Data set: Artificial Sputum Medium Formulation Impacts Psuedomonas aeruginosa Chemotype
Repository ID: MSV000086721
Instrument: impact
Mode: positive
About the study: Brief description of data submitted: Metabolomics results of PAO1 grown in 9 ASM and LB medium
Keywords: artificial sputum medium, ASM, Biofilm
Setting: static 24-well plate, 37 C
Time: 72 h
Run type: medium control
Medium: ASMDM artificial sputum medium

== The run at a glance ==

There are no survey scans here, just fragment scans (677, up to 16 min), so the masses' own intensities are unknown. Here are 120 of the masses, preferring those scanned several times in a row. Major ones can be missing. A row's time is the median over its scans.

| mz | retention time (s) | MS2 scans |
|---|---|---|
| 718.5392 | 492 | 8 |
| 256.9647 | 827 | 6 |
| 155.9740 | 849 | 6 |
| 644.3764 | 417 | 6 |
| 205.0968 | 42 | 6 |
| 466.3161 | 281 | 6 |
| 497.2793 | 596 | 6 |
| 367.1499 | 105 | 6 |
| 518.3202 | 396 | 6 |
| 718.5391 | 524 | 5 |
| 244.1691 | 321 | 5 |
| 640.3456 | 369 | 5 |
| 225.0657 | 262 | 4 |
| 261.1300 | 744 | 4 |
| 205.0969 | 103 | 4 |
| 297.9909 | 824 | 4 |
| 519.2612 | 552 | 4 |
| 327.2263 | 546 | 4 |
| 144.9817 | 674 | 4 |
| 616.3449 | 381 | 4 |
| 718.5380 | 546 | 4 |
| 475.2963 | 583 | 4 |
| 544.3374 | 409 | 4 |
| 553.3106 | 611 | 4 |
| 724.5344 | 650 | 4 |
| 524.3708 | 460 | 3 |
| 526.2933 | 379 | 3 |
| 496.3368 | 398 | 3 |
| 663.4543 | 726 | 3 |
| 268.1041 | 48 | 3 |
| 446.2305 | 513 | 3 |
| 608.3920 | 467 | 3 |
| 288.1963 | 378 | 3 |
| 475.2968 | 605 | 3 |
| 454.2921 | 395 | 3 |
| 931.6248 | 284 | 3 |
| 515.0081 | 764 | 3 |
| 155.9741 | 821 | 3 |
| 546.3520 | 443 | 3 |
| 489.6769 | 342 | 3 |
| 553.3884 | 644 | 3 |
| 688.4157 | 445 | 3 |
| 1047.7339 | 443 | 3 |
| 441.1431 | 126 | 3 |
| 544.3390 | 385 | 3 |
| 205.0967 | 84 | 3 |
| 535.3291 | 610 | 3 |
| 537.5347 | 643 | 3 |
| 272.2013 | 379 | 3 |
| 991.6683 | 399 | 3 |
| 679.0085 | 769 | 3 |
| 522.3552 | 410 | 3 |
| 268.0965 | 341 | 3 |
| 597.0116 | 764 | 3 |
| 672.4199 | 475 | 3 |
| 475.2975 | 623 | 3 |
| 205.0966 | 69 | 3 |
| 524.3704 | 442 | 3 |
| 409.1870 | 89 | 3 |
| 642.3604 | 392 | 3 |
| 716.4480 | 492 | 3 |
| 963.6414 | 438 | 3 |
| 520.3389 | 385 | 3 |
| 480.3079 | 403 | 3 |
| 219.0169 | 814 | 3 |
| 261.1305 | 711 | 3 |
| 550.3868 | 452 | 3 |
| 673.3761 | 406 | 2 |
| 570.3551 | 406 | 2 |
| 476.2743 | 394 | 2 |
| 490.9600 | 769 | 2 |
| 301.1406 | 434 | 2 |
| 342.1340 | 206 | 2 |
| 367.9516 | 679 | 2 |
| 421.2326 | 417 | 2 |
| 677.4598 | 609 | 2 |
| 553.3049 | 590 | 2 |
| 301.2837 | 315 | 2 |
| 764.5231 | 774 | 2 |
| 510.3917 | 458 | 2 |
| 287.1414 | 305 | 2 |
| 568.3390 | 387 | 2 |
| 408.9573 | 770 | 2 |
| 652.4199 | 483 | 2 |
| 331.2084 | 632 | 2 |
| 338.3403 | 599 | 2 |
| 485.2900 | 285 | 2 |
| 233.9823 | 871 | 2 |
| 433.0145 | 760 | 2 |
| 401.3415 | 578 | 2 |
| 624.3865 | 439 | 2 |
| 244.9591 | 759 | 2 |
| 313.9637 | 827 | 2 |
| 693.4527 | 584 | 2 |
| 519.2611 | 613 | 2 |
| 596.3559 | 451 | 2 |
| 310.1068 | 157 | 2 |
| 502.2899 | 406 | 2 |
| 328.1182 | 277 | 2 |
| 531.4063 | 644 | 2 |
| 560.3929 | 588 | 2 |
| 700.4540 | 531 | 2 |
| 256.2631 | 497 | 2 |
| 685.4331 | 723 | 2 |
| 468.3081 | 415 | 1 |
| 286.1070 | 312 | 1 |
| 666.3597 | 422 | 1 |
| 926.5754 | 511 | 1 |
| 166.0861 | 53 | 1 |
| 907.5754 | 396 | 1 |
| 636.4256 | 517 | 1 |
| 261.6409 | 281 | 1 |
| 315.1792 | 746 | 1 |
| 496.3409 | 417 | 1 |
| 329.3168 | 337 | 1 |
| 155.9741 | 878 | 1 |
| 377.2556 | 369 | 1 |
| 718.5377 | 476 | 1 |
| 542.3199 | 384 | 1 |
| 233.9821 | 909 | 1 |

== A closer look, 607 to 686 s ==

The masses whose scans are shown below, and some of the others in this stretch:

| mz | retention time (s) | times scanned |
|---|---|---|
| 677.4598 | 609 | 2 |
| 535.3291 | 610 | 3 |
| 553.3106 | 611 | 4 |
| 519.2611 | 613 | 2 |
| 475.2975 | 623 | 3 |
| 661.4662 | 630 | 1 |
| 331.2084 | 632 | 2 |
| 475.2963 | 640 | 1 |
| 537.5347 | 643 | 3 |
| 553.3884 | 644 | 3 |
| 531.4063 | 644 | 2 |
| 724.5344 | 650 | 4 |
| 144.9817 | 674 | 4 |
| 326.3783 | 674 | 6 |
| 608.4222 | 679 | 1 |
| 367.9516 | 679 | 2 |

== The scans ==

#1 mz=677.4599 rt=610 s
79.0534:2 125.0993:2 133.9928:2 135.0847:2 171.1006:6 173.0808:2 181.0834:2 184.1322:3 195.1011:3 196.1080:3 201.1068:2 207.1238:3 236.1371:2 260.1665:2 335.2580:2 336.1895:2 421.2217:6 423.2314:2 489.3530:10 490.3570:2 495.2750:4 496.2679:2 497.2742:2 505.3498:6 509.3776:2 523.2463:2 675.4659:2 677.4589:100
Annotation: Ion formula C37H66NaO9+; adduct and structure open. This scan alone may not settle the call.

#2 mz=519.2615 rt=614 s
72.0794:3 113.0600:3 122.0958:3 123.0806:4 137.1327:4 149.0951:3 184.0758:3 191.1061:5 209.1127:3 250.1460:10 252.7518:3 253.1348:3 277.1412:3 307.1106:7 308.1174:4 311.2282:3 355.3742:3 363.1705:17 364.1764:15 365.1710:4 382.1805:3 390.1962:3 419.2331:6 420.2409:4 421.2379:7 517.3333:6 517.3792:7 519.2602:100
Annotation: No annotation.

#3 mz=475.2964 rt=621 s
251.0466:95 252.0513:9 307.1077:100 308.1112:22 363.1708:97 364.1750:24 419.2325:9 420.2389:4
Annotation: Ion C28H44O4P+, likely [M+H]+ of C28H43O4P; structure open. (p = 0.89) Class: Organic phosphoric acids and derivatives.

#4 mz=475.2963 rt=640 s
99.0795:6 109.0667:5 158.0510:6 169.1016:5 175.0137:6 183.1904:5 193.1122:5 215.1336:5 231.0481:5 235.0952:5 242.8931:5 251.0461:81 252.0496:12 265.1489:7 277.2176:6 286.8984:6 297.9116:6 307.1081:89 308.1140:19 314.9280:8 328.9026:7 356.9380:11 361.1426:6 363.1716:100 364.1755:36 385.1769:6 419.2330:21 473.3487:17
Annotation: Precursor loses C4H8 to 419.2330. Tentatively bis(2,4-ditert-butylphenyl) hydrogen phosphate, CC(C)(C)c1ccc(OP(=O)(O)Oc2ccc(C(C)(C)C)cc2C(C)(C)C)c(C(C)(C)C)c1 (C28H43O4P, [M+H]+). (p = 0.54). Class: Organic phosphoric acids and derivatives. This scan alone may not settle the call.
Structure candidates for C28H43O4P [M+H]+, most likely first: bis(2,4-ditert-butylphenyl) hydrogen phosphate, CC(C)(C)c1ccc(OP(=O)(O)Oc2ccc(C(C)(C)C)cc2C(C)(C)C)c(C(C)(C)C)c1: 54%; something else: 46%

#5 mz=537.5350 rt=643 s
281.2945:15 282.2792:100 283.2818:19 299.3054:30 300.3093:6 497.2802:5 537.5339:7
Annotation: [M+H]+ of C34H68N2O2; a weak lead is N-[2-(hexadecanoylamino)ethyl]hexadecanamide, CCCCCCCCCCCCCCCC(=O)NCCNC(=O)CCCCCCCCCCCCCCC or something close to it. (p = 0.66) Class: Fatty Acyls. This scan alone may not settle the call.

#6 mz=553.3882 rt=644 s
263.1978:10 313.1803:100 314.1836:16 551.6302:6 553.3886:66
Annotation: Ion C30H58NaO5S+, likely [M+Na]+ of C30H58O5S; structure open. (p = 0.71).
Structure candidates for C30H58O5S [M+Na]+, most likely first: Didodecyl 3,3'-sulphinylbispropionate, CCCCCCCCCCCCOC(=O)CC[S+]([O-])CCC(=O)OCCCCCCCCCCCC: 37%; something else: 63%

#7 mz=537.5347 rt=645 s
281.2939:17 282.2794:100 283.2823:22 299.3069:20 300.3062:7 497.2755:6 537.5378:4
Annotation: [M+H]+ of C34H68N2O2; a weak lead is N-[2-(hexadecanoylamino)ethyl]hexadecanamide, CCCCCCCCCCCCCCCC(=O)NCCNC(=O)CCCCCCCCCCCCCCC or something close to it. (p = 0.67) Class: Fatty Acyls.

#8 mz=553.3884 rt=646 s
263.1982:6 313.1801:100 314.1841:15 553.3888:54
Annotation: Ion C30H58NaO5S+, likely [M+Na]+ of C30H58O5S; structure open. (p = 0.71).
Structure candidates for C30H58O5S [M+Na]+, most likely first: Didodecyl 3,3'-sulphinylbispropionate, CCCCCCCCCCCCOC(=O)CC[S+]([O-])CCC(=O)OCCCCCCCCCCCC: 37%; something else: 63%

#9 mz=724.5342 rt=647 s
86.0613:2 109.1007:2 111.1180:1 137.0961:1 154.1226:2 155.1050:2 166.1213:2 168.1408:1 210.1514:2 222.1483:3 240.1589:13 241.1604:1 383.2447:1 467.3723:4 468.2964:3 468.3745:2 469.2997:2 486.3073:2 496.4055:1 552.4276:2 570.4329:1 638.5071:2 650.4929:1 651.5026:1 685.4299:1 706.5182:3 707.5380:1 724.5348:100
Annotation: Not annotated.

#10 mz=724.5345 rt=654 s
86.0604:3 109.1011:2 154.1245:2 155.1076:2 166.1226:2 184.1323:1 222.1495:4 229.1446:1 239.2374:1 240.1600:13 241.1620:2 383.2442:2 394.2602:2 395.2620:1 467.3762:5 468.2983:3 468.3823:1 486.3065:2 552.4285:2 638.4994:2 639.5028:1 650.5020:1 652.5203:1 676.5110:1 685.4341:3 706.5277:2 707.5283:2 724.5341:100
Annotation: No annotation.

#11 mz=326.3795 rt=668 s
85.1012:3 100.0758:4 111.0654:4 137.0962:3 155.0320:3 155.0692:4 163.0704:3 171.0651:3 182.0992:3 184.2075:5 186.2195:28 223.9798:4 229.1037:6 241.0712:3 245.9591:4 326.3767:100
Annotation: Ion formula C22H48N+; adduct and structure open. This scan alone may not settle the call.

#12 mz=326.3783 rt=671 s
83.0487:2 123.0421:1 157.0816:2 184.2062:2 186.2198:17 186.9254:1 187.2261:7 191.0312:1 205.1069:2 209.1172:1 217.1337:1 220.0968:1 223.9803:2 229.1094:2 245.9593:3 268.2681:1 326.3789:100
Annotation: Ion formula C22H48N+; adduct and structure open. This scan alone may not settle the call.

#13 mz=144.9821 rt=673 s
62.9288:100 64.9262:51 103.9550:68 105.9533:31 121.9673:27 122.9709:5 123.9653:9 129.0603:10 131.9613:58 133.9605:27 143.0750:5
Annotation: Reads as inorganic or metal-containing ion. (p = 0.80)

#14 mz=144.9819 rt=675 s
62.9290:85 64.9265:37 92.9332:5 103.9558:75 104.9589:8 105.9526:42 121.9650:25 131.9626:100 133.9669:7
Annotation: Reads as inorganic or metal-containing ion. (p = 0.80)

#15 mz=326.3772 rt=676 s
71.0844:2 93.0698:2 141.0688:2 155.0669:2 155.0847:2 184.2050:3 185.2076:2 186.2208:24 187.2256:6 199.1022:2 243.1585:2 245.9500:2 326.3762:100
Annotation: [M]+ of C22H48N; a weak lead is Didecyl-dimethylammonium, CCCCCCCCCC[N+](C)(C)CCCCCCCCCC or something close to it. (p = 0.58). Class: Organonitrogen compounds.
Structure candidates for C22H48N [M]+, most likely first: Didecyl-dimethylammonium, CCCCCCCCCC[N+](C)(C)CCCCCCCCCC: 45%; something else: 55%

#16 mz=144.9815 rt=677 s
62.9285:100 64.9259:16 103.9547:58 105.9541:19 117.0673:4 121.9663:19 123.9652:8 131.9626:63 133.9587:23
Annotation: Reads as inorganic or metal-containing ion. (p = 0.80)

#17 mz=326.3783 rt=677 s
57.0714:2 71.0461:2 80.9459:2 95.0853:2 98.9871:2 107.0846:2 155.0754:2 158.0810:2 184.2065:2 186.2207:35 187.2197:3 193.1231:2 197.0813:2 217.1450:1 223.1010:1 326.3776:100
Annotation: Likely Didecyl-dimethylammonium, CCCCCCCCCC[N+](C)(C)CCCCCCCCCC or a close isomer (C22H48N, [M]+). (p = 0.82). Class: Organonitrogen compounds.
Structure candidates for C22H48N [M]+, most likely first: Didecyl-dimethylammonium, CCCCCCCCCC[N+](C)(C)CCCCCCCCCC: 34%; something else: 66%

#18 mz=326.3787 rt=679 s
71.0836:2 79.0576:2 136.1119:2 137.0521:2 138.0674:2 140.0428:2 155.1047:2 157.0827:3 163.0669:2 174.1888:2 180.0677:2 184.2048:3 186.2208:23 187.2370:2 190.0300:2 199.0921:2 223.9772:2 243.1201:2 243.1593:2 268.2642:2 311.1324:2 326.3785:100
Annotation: [M]+ of C22H48N; a weak lead is Didecyl-dimethylammonium, CCCCCCCCCC[N+](C)(C)CCCCCCCCCC or something close to it. (p = 0.58). Class: Organonitrogen compounds.
Structure candidates for C22H48N [M]+, most likely first: Didecyl-dimethylammonium, CCCCCCCCCC[N+](C)(C)CCCCCCCCCC: 34%; something else: 66%

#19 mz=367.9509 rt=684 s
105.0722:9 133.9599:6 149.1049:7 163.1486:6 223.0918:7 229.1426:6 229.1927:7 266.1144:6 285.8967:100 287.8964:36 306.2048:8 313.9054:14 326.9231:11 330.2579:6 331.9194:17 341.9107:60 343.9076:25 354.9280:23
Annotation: Reads as inorganic or metal-containing ion. (p = 0.80)

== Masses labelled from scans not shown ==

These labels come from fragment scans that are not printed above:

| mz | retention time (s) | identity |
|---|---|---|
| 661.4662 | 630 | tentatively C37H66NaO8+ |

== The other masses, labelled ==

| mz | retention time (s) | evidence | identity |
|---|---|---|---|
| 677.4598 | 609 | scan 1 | probably C37H66NaO9+ |
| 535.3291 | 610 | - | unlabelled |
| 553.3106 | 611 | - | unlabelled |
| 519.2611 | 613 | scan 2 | unlabelled |
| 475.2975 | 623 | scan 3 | probably C28H43O4P [M+H]+ |
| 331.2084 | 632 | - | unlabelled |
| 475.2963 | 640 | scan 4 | tentatively bis(2,4-ditert-butylphenyl) hydrogen phosphate, C28H43O4P [M+H]+, usually a lab contaminant |
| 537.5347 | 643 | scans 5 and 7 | tentatively N-[2-(hexadecanoylamino)ethyl]hexadecanamide or an isomer, C34H68N2O2 [M+H]+, usually a lab contaminant |
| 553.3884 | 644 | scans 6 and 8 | probably C30H58O5S [M+Na]+ |
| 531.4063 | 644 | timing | probably [M+H]+ of the molecule that gives 553.3884 (C30H58O5S) |
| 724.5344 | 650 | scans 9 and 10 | unlabelled |
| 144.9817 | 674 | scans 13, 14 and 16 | probably an inorganic or metal-containing ion |
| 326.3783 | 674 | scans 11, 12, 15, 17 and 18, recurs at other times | likely Didecyl-dimethylammonium or an isomer, C22H48N [M]+, usually a lab contaminant (perhaps background, or a peak's tail) |
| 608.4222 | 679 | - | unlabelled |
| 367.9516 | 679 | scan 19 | probably an inorganic or metal-containing ion |

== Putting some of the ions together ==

- At 644 s, 2 masses probably come from one molecule, C30H58O5S: 553.3884 [M+Na]+ and 531.4063 [M+H]+.